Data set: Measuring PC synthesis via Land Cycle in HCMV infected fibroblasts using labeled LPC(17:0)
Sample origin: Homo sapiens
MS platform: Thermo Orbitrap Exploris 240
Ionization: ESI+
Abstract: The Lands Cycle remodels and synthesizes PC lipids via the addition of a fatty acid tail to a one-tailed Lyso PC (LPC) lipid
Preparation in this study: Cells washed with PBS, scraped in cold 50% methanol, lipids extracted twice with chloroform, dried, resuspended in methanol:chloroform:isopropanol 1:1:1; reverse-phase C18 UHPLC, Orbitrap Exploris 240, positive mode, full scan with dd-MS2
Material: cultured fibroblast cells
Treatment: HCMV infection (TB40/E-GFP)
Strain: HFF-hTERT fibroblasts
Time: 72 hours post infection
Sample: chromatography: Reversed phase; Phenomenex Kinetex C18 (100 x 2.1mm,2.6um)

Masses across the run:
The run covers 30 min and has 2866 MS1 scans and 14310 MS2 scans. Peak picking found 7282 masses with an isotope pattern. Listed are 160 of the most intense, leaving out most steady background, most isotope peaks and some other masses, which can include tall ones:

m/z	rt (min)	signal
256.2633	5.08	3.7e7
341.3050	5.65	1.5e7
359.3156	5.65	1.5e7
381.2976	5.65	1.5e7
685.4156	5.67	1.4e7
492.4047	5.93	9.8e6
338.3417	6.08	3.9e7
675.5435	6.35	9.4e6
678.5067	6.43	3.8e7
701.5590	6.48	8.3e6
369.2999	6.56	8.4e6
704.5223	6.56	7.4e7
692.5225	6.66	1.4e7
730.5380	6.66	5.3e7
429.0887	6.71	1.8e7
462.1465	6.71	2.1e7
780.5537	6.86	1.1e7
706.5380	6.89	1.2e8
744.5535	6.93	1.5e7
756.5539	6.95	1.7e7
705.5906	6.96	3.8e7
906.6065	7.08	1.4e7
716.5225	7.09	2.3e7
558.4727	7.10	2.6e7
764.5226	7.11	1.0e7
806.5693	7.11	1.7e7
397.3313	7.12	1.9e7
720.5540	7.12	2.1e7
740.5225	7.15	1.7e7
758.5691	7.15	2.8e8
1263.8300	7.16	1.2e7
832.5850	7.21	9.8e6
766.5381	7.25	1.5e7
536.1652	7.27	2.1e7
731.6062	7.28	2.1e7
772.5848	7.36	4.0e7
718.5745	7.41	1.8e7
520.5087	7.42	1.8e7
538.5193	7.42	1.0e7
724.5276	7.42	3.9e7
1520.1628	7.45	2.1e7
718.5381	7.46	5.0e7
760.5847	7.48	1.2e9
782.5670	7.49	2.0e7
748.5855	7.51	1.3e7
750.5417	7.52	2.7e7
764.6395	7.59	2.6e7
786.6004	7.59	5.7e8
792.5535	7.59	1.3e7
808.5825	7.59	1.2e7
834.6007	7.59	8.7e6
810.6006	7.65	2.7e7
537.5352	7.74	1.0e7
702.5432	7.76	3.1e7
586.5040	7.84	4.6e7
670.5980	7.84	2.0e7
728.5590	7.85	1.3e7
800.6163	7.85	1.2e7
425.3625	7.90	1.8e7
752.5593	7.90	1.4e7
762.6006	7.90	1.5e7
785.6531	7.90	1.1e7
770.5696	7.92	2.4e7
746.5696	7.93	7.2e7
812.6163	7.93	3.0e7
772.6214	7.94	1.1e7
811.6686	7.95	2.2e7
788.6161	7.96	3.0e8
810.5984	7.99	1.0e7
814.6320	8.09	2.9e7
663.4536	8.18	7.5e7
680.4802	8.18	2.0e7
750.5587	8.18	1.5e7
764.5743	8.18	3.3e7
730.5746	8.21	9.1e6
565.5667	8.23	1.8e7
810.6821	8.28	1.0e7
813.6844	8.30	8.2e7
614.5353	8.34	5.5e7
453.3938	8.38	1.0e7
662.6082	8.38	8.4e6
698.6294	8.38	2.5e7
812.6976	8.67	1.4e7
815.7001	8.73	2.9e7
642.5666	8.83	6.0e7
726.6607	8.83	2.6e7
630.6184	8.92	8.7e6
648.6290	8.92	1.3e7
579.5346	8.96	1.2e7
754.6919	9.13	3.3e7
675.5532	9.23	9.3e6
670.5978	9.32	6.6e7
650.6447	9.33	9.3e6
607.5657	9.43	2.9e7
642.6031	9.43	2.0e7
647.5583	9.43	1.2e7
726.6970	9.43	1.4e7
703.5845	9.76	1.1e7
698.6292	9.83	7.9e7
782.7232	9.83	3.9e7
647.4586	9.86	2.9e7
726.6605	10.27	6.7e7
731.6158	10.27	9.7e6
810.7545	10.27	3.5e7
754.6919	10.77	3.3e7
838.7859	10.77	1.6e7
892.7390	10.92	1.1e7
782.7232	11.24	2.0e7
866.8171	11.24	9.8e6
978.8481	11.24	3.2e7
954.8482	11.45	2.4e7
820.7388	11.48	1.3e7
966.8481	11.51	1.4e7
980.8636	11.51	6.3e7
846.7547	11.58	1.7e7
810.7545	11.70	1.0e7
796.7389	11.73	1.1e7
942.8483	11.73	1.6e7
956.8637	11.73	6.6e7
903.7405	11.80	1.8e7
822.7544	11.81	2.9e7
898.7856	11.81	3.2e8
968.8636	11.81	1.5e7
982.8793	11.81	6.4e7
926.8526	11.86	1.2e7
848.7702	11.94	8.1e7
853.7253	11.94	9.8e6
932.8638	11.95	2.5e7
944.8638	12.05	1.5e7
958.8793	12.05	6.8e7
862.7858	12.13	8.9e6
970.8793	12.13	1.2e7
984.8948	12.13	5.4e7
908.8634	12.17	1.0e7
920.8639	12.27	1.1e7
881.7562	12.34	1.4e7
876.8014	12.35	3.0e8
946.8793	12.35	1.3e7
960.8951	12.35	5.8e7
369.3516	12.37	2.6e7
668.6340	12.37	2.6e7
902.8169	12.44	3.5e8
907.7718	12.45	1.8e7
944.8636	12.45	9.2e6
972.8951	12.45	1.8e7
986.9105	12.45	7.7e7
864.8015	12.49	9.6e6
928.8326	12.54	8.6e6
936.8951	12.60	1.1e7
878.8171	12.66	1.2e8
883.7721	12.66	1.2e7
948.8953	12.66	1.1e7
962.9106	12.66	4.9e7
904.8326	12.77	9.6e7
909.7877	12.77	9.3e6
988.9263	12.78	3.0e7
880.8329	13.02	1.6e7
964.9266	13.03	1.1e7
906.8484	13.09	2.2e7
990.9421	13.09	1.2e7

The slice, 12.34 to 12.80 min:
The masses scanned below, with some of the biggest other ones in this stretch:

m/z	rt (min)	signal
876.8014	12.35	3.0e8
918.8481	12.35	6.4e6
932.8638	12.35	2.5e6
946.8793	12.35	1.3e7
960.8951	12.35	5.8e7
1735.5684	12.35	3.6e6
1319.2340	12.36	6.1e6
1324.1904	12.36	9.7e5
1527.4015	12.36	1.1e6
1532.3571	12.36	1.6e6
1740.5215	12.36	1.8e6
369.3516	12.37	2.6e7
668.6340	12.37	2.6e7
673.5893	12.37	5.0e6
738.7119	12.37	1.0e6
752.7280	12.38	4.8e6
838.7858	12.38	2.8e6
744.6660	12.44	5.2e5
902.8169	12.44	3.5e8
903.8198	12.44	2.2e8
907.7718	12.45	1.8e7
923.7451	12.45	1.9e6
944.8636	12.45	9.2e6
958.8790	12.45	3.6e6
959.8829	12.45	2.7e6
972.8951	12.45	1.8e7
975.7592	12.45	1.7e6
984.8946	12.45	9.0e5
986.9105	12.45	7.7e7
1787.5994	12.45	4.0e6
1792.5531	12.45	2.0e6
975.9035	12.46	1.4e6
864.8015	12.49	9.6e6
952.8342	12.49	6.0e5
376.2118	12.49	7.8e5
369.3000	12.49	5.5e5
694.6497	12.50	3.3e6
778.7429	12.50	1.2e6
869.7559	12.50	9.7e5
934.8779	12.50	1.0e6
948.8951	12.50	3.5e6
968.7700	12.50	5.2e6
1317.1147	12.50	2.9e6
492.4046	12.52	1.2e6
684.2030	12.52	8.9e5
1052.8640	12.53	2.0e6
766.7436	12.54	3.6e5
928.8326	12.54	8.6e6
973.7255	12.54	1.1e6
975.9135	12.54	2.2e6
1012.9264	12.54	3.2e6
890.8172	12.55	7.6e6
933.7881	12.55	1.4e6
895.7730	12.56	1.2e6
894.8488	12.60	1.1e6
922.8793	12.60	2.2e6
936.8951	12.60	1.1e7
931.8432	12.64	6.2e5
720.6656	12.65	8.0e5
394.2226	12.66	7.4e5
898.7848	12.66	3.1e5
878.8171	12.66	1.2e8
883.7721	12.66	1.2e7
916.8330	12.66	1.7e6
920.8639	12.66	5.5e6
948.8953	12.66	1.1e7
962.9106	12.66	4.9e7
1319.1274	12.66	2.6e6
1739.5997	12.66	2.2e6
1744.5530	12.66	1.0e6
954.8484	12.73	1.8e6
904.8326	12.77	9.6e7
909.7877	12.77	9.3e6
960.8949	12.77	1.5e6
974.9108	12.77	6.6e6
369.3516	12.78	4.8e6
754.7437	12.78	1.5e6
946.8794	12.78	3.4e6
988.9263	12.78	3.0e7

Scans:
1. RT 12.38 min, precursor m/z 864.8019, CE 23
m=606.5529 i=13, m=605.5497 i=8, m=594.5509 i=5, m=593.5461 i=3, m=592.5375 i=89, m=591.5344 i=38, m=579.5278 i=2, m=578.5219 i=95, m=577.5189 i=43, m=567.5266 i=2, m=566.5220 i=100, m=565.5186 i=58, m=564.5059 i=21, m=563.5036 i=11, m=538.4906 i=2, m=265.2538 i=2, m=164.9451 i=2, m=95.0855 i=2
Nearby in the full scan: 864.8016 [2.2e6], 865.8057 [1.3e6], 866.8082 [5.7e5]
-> Level 3: TG 51:1 | C54H102O6 | [M+NH4]+.
Fragment ions:
563.5036: C36H67O4+
565.5186: C36H69O4+
577.5189: C37H69O4+
591.5344: C38H71O4+
605.5497: C39H73O4+

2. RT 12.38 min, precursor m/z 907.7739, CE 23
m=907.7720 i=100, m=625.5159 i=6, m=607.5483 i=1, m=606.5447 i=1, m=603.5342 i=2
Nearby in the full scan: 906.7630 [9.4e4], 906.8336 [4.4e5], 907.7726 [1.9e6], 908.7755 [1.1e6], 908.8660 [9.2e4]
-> Ion formula probably C57H104NaO6+.
Fragment ions:
603.5342: C39H71O4+
625.5159: C39H70NaO4+
907.7720: precursor

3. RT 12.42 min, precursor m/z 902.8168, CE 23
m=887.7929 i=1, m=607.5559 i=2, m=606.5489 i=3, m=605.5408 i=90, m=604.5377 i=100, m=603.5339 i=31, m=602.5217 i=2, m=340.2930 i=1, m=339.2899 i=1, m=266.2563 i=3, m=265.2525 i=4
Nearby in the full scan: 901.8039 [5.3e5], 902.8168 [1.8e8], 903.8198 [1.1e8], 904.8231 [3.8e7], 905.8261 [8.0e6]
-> Comes out with scan 2, and together they fit one molecule, C57H104O6, as [M+Na]+ there and [M+NH4]+ here. Level 3: TG 54:3 | C57H104O6 | [M+NH4]+. Sum composition; the individual chains are not resolved.
Fragment ions:
603.5339: C39H71O4+

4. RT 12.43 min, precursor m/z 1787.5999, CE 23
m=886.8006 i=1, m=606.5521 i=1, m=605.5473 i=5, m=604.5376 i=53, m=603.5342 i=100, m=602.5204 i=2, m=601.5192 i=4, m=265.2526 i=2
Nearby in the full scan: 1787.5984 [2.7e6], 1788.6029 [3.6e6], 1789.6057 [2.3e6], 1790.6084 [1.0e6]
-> Elutes with scan 3, and together they fit one molecule, C57H104O6, as [M+NH4]+ there and [2M+NH4]+ here. The ion is then C114H212NO12+.

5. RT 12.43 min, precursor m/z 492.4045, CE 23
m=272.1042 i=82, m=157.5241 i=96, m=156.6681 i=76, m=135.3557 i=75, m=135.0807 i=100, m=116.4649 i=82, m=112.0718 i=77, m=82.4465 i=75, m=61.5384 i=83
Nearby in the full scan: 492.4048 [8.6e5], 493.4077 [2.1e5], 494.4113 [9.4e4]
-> Ion formula probably C30H54NO4+. This scan alone may not settle the call. Some main peaks are unassigned, so the spectrum may be mixed.

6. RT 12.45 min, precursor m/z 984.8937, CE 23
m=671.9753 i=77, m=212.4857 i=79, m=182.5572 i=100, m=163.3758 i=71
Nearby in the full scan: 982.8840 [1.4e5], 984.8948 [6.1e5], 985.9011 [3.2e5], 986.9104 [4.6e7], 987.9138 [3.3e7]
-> Ion formula probably C63H118NO6+. This scan alone may not settle the call. Some main peaks are unassigned, so the spectrum may be mixed.

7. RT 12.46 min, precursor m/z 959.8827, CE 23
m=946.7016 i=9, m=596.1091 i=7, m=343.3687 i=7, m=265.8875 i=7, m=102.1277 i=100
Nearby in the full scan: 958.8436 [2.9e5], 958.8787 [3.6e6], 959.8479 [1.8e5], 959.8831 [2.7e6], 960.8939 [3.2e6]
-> Composition C61H116NO6+; not identified further. What was isolated is the M+1 isotope of that ion. (p = 0.93)

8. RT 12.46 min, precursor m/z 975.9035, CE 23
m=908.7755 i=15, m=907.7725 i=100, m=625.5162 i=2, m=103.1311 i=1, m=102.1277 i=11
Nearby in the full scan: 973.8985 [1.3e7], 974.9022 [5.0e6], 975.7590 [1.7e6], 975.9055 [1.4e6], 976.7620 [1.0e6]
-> Ion formula probably C61H119N2O6+. Another ion of the same compound would help confirm this. Some main peaks are unassigned, so the spectrum may be mixed. The spectrum may be mixed.

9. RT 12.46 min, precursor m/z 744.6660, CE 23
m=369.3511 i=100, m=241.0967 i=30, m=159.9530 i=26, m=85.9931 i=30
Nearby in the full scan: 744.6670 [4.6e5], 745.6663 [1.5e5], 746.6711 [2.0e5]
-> Tentatively the lipid CE 24:5 (C51H82O2, [M+NH4]+). (p = 0.67).
Fragment ions:
369.3511: C27H45+

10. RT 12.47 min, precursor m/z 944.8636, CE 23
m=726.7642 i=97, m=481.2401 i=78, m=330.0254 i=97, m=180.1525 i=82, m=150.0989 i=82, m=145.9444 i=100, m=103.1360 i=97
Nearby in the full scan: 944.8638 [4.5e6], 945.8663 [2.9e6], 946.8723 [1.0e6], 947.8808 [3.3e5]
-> Ion formula probably C60H114NO6+. This scan alone may not settle the call. Some main peaks are unassigned, so the spectrum may be mixed.

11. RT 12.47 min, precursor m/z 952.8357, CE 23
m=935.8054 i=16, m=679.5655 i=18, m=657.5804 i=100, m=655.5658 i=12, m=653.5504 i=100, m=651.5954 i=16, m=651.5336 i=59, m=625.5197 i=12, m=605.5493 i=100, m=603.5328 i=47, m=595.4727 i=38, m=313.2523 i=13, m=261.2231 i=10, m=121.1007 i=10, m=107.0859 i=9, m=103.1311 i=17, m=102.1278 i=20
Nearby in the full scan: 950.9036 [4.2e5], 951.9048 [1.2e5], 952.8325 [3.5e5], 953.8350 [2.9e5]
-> Composition C61H110NO6+; not identified further. This scan alone may not settle the call. (p = 0.97).
Fragment ions:
107.0859: C8H11+
121.1007: C9H13+
313.2523: C22H33O+
595.4727: C39H63O4+
603.5328: C39H71O4+
605.5493: C39H73O4+
625.5197: C41H69O4+
651.5336: C43H71O4+
651.5954: C44H77NO2+•
653.5504: C43H73O4+
655.5658: C43H75O4+
657.5804: C43H77O4+
679.5655: C45H75O4+
935.8054: C61H107O6+

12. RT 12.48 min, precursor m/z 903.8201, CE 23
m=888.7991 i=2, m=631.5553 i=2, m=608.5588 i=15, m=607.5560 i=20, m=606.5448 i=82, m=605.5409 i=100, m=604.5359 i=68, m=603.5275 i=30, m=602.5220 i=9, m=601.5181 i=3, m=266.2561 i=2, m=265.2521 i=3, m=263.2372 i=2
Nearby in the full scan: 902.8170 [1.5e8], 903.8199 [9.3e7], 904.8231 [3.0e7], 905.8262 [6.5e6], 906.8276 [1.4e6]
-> Composition C57H108NO6+; not identified further. What was isolated is the M+1 isotope of that ion.

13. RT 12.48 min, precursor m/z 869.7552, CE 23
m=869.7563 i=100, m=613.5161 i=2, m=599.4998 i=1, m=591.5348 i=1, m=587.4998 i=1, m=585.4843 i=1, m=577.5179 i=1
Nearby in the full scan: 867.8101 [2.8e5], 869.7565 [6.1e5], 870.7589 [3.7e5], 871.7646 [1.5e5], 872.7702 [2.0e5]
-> Appears at about the same time as scan 1, and together they fit one molecule, C54H102O6, as [M+NH4]+ there and [M+Na]+ here. So this ion is probably C54H102NaO6+.
Fragment ions:
585.4843: C36H66NaO4+
587.4998: C36H68NaO4+
591.5348: C38H71O4+
599.4998: C37H68NaO4+
613.5161: C38H70NaO4+
869.7563: precursor

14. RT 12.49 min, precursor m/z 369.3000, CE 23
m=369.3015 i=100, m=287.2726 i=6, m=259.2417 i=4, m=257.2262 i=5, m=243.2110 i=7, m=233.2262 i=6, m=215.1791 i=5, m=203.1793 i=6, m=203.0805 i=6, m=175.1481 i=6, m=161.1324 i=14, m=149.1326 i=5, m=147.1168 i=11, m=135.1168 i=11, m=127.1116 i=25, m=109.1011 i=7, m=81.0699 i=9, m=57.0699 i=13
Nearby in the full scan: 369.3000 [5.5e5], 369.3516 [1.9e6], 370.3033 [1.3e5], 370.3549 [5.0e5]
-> Ion formula probably C22H41O4+. The spectrum may be mixed.
Fragment ions:
57.0699: C4H9+
81.0699: C6H9+
109.1011: C8H13+
127.1116: C8H15O+
135.1168: C10H15+
147.1168: C11H15+
149.1326: C11H17+
161.1324: C12H17+
175.1481: C13H19+
233.2262: C17H29+
257.2262: C19H29+
259.2417: C19H31+
287.2726: C21H35+
369.3015: precursor

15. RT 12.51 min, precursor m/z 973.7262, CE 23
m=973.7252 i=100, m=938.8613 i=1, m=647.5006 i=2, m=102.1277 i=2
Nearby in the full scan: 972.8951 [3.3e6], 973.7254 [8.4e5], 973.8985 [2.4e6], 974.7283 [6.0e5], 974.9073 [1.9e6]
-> Composition C63H98NaO6+; not identified further. Another ion of the same compound would help confirm this. The spectrum may be mixed.

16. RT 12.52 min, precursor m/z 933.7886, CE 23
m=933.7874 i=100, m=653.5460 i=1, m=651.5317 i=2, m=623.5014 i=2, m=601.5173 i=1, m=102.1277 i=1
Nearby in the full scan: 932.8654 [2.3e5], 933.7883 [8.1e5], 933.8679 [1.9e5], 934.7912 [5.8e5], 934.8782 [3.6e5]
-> Ion formula probably C59H106NaO6+.
Fragment ions:
651.5317: C41H72NaO4+
653.5460: C41H74NaO4+
933.7874: precursor

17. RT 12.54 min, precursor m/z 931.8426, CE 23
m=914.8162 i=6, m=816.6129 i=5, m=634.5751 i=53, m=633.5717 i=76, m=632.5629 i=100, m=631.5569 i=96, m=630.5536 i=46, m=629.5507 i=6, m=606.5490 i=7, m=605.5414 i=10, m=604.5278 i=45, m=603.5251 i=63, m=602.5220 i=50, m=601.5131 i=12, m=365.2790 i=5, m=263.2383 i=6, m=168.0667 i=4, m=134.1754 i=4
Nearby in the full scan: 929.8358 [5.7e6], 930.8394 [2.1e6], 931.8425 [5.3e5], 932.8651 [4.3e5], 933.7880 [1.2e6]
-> Composition C58H111N2O6+; not identified further. Another ion of the same compound would help confirm this.

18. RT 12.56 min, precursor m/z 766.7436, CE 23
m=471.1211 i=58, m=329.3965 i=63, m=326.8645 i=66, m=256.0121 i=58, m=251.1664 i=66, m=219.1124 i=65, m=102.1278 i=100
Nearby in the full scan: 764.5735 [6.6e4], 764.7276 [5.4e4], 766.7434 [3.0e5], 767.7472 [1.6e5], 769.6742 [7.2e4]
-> Ion formula probably C52H96NO2+. Some main peaks are unassigned, so the spectrum may be mixed.

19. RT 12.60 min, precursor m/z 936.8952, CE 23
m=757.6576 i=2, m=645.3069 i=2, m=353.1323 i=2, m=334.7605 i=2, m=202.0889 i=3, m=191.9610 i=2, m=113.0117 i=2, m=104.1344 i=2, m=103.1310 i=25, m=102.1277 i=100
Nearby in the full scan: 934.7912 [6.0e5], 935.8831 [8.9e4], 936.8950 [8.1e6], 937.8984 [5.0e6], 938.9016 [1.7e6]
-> Composition C59H118NO6+; not identified further. (p = 0.95) Likely class: Glycerolipids.

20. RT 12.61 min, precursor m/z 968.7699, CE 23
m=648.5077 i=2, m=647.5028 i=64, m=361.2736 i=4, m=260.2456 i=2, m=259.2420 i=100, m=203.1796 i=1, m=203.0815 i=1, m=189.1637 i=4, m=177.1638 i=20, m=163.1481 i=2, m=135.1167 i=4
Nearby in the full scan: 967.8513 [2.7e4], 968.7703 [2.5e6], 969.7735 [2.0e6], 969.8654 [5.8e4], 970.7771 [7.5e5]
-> [M+NH4]+ of TG 60:12, C63H98O6 (rule-based lipid annotation).
Fragment ions:
177.1638: C13H21+
259.2420: C19H31+
361.2736: C23H37O3+
647.5028: C43H67O4+

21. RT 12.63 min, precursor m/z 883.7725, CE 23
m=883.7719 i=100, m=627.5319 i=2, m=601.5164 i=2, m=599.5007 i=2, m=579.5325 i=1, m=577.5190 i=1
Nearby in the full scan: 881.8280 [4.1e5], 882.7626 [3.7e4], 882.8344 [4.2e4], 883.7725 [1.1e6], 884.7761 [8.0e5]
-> Ion C55H104NaO6+, likely [M+Na]+ of C55H104O6; structure open. (p = 0.98).
Fragment ions:
577.5190: C37H69O4+
579.5325: C35H72NaO4+
599.5007: C37H68NaO4+
601.5164: C37H70NaO4+
627.5319: C39H72NaO4+
883.7719: precursor

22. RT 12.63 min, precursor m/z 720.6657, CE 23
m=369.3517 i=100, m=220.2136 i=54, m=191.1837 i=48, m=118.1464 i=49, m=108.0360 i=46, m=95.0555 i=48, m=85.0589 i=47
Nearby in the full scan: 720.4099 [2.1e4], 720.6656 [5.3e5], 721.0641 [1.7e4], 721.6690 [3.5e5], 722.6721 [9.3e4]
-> [M+NH4]+ of CE 22:3, C49H82O2 (rule-based lipid annotation). The chain is known only by its carbons and double bonds.
Fragment ions:
369.3517: C27H45+

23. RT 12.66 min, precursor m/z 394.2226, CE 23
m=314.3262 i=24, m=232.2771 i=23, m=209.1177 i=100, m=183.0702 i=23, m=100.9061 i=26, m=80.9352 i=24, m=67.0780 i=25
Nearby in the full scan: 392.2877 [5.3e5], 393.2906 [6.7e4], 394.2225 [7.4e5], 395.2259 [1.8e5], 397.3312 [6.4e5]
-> Ion formula probably C21H32NO6+. This scan alone may not settle the call.

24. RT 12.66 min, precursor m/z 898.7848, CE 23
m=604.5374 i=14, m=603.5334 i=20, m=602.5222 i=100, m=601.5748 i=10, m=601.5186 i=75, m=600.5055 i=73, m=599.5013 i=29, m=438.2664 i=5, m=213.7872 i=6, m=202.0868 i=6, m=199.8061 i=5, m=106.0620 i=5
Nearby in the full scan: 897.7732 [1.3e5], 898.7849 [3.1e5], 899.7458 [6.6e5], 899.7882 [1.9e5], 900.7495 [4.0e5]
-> Composition C57H104NO6+; not identified further.

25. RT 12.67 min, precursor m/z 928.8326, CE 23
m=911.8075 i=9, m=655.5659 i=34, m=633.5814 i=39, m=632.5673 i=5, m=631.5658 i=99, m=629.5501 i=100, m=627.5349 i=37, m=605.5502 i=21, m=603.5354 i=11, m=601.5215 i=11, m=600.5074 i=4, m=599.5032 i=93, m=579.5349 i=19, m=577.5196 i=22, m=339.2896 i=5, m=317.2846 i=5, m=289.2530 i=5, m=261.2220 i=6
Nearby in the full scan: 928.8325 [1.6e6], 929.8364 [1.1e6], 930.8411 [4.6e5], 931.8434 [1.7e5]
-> Lipid: TG 56:4 (C59H106O6, [M+NH4]+). Only the total of carbons and double bonds is known.
Fragment ions:
261.2220: C18H29O+
289.2530: C20H33O+
317.2846: C22H37O+
339.2896: C21H39O3+
577.5196: C37H69O4+
579.5349: C37H71O4+
599.5032: C39H67O4+
603.5354: C39H71O4+
605.5502: C39H73O4+
627.5349: C41H71O4+
629.5501: C41H73O4+
631.5658: C41H75O4+
633.5814: C41H77O4+
655.5659: C43H75O4+
911.8075: C59H107O6+

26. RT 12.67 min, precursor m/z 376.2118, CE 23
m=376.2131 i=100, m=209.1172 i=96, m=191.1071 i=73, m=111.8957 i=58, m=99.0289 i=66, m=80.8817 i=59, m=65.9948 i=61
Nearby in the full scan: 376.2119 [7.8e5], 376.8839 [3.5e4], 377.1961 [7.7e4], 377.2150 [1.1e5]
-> Tentatively Bisphenol A (2,3-dihydroxypropyl) glycidyl ether, CC(C)(c1ccc(OCC(O)CO)cc1)c1ccc(OCC2CO2)cc1 (C21H26O5, [M+NH4]+). (p = 0.57).
Chance of each structure for C21H26O5 [M+NH4]+:
Bisphenol A (2,3-dihydroxypropyl) glycidyl ether, CC(C)(c1ccc(OCC(O)CO)cc1)c1ccc(OCC2CO2)cc1: 57%
none of these: 43%
Fragment ions:
191.1071: C12H15O2+
209.1172: C12H17O3+
376.2131: precursor

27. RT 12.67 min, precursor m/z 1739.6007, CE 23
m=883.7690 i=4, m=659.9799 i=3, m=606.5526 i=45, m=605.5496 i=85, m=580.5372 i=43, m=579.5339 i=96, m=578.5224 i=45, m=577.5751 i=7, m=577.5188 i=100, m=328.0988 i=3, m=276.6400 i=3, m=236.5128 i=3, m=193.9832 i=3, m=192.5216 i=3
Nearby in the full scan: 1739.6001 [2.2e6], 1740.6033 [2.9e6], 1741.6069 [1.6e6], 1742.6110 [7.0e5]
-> Composition C110H212NO12+; not identified further. Another ion of the same compound would help confirm this. Some main peaks are unassigned, so the spectrum may be mixed.

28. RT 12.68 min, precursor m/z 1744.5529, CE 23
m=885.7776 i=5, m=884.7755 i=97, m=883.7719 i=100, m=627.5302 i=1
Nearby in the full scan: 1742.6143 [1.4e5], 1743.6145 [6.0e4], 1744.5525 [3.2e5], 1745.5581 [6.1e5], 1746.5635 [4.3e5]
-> Elutes with scan 21, and together they fit one molecule, C55H104O6, as [M+Na]+ there and [2M+Na]+ here. So this ion is probably C110H208NaO12+.

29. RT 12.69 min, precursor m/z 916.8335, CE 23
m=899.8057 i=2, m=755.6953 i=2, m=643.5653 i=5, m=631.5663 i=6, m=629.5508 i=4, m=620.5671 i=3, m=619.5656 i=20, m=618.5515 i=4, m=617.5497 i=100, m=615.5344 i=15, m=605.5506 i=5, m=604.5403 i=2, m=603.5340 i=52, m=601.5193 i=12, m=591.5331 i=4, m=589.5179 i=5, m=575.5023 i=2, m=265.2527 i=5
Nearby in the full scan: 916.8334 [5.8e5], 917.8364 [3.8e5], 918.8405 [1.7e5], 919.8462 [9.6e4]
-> Level 3: TG 55:3 | C58H106O6 | [M+NH4]+. Only the total of carbons and double bonds is known.
Fragment ions:
265.2527: C18H33O+
589.5179: C38H69O4+
591.5331: C38H71O4+
601.5193: C39H69O4+
603.5340: C39H71O4+
605.5506: C39H73O4+
615.5344: C40H71O4+
617.5497: C40H73O4+
619.5656: C40H75O4+
629.5508: C41H73O4+
631.5663: C41H75O4+
643.5653: C42H75O4+

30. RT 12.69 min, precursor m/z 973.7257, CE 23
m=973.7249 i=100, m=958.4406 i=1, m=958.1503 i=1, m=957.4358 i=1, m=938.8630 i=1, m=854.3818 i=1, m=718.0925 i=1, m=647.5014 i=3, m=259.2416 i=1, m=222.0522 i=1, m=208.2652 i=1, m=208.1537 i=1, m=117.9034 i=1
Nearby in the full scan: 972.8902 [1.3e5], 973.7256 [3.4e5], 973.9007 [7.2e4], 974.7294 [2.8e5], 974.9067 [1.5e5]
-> Elutes with scan 20, and the two masses fit one molecule, C63H98O6, as [M+NH4]+ there and [M+Na]+ here. So this ion is probably C63H98NaO6+.

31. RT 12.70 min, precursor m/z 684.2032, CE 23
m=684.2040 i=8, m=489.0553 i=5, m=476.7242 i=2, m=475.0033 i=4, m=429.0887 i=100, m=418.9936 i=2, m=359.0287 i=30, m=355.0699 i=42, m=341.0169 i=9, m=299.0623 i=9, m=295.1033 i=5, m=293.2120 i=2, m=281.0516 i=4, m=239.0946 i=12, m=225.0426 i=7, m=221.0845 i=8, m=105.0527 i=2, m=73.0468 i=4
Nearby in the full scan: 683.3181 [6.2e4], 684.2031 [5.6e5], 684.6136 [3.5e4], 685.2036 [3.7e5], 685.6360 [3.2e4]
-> Reads as siloxane background ion. (p = 0.95)

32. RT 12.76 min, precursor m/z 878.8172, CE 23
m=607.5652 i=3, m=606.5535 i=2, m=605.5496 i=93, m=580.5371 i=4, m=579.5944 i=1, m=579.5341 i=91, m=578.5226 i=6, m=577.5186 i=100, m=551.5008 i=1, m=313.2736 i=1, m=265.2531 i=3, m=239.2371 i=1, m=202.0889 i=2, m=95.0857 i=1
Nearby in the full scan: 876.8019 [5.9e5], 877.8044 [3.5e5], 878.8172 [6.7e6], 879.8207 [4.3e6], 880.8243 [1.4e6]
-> Appears at about the same time as scan 21, and together they fit one molecule, C55H104O6, as [M+Na]+ there and [M+NH4]+ here. Level 3: TG 52:1 | C55H104O6 | [M+NH4]+. Sum composition; the individual chains are not resolved.
Fragment ions:
577.5186: C37H69O4+
579.5341: C37H71O4+
605.5496: C39H73O4+

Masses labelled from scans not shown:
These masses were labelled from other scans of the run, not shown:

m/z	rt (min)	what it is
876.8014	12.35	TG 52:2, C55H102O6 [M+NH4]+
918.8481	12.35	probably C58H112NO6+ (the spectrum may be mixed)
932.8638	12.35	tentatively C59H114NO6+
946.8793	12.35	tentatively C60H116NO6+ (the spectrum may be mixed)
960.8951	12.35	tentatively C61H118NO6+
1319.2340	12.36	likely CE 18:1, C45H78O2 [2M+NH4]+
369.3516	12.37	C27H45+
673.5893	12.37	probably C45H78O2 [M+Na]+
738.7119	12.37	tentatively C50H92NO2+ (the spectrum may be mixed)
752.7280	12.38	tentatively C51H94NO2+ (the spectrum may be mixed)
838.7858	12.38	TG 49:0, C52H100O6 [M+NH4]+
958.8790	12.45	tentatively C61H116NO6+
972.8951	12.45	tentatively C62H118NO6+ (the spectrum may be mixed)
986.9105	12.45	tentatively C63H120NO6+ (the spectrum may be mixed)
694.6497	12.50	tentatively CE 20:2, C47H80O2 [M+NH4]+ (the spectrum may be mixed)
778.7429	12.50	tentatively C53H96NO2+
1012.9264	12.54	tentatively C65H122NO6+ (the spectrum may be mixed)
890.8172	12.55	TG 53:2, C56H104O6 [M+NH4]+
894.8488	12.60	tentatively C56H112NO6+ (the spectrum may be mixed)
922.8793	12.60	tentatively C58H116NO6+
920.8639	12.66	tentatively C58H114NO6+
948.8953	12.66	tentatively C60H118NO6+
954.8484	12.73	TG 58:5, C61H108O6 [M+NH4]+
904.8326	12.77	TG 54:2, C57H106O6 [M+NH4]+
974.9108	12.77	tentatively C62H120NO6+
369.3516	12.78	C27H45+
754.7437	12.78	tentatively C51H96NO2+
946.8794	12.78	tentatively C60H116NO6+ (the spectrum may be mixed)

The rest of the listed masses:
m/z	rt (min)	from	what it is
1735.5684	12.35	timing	probably [2M+NH4]+ of the molecule that gives 876.8014 (TG 52:2)
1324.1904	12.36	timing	probably [2M+Na]+ of the molecule that gives 1319.2340 (likely CE 18:1)
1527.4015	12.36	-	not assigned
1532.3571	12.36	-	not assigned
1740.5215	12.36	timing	probably [2M+Na]+ of the molecule that gives 876.8014 (TG 52:2)
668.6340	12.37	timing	probably [M+NH4]+ of the molecule that gives 673.5893 (C45H78O2)
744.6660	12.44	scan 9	tentatively CE 24:5, C51H82O2 [M+NH4]+
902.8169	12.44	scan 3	TG 54:3, C57H104O6 [M+NH4]+
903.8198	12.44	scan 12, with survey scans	probably an isotope peak of 902.8169
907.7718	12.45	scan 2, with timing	probably [M+Na]+ of the molecule that gives 902.8169 (TG 54:3)
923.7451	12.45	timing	probably [M+K]+ of the molecule that gives 902.8169 (TG 54:3)
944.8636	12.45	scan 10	tentatively C60H114NO6+ (the spectrum may be mixed)
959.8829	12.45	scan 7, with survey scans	probably an isotope peak of 958.8790
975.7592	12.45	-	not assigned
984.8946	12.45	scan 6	tentatively C63H118NO6+ (the spectrum may be mixed)
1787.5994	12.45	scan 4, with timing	probably [2M+NH4]+ of the molecule that gives 902.8169 (TG 54:3)
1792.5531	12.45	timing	probably [2M+Na]+ of the molecule that gives 902.8169 (TG 54:3)
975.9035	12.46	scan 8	tentatively C61H119N2O6+ (the spectrum may be mixed)
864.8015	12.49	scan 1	TG 51:1, C54H102O6 [M+NH4]+
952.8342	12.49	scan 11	probably C61H110NO6+
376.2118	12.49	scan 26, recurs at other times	tentatively Bisphenol A (2,3-dihydroxypropyl) glycidyl ether, C21H26O5 [M+NH4]+, usually a lab contaminant (perhaps background, or a peak's tail)
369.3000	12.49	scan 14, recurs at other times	tentatively C22H41O4+ (the spectrum may be mixed) (perhaps background, or a peak's tail)
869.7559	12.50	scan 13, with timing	probably [M+Na]+ of the molecule that gives 864.8015 (TG 51:1)
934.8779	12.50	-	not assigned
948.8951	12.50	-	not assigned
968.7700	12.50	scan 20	TG 60:12, C63H98O6 [M+NH4]+
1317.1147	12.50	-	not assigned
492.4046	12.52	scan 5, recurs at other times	tentatively C30H54NO4+ (the spectrum may be mixed) (perhaps background, or a peak's tail)
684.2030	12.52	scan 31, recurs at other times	probably a siloxane background ion (perhaps background, or a peak's tail)
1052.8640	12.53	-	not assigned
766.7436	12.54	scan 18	tentatively C52H96NO2+ (the spectrum may be mixed)
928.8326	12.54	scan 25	TG 56:4, C59H106O6 [M+NH4]+
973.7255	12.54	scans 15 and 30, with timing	probably [M+Na]+ of the molecule that gives 968.7700 (TG 60:12)
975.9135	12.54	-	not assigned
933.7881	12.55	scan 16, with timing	probably [M+Na]+ of the molecule that gives 928.8326 (TG 56:4)
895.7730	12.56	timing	probably [M+Na]+ of the molecule that gives 890.8172 (TG 53:2)
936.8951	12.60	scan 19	C59H118NO6+
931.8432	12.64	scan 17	probably C58H111N2O6+
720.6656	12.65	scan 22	CE 22:3, C49H82O2 [M+NH4]+
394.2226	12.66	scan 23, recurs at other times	tentatively C21H32NO6+ (perhaps background, or a peak's tail)
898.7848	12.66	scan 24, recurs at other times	probably C57H104NO6+ (perhaps background, or a peak's tail)
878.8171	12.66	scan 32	TG 52:1, C55H104O6 [M+NH4]+
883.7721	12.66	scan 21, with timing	probably [M+Na]+ of the molecule that gives 878.8171 (TG 52:1)
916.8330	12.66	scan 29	TG 55:3, C58H106O6 [M+NH4]+
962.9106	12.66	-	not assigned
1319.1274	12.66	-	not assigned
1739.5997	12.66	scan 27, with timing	probably [2M+NH4]+ of the molecule that gives 878.8171 (TG 52:1)
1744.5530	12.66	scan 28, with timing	probably [2M+Na]+ of the molecule that gives 878.8171 (TG 52:1)
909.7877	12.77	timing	probably [M+Na]+ of the molecule that gives 904.8326 (TG 54:2)
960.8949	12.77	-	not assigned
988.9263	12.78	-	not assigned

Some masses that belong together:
- At 12.35 min, 3 masses probably come from one molecule, TG 52:2 (C55H102O6): 876.8014 [M+NH4]+, 1740.5215 [2M+Na]+ and 1735.5684 [2M+NH4]+.
- At 12.36 min, 2 masses probably come from one molecule, likely CE 18:1 (C45H78O2): 1319.2340 [2M+NH4]+ and 1324.1904 [2M+Na]+.
- At 12.37 min, 2 masses probably come from one molecule, C45H78O2: 673.5893 [M+Na]+ and 668.6340 [M+NH4]+.
- At 12.44 min, 5 masses probably come from one molecule, TG 54:3 (C57H104O6): 902.8169 [M+NH4]+, 907.7718 [M+Na]+, 923.7451 [M+K]+, 1792.5531 [2M+Na]+ and 1787.5994 [2M+NH4]+.
- At 12.49 min, 2 masses probably come from one molecule, TG 51:1 (C54H102O6): 864.8015 [M+NH4]+ and 869.7559 [M+Na]+.
- At 12.50 min, 2 masses probably come from one molecule, TG 60:12 (C63H98O6): 968.7700 [M+NH4]+ and 973.7255 [M+Na]+.
- At 12.54 min, 2 masses probably come from one molecule, TG 56:4 (C59H106O6): 928.8326 [M+NH4]+ and 933.7881 [M+Na]+.
- At 12.55 min, 2 masses probably come from one molecule, TG 53:2 (C56H104O6): 890.8172 [M+NH4]+ and 895.7730 [M+Na]+.
- At 12.66 min, 4 masses probably come from one molecule, TG 52:1 (C55H104O6): 878.8171 [M+NH4]+, 883.7721 [M+Na]+, 1744.5530 [2M+Na]+ and 1739.5997 [2M+NH4]+.
- At 12.77 min, 2 masses probably come from one molecule, TG 54:2 (C57H106O6): 904.8326 [M+NH4]+ and 909.7877 [M+Na]+.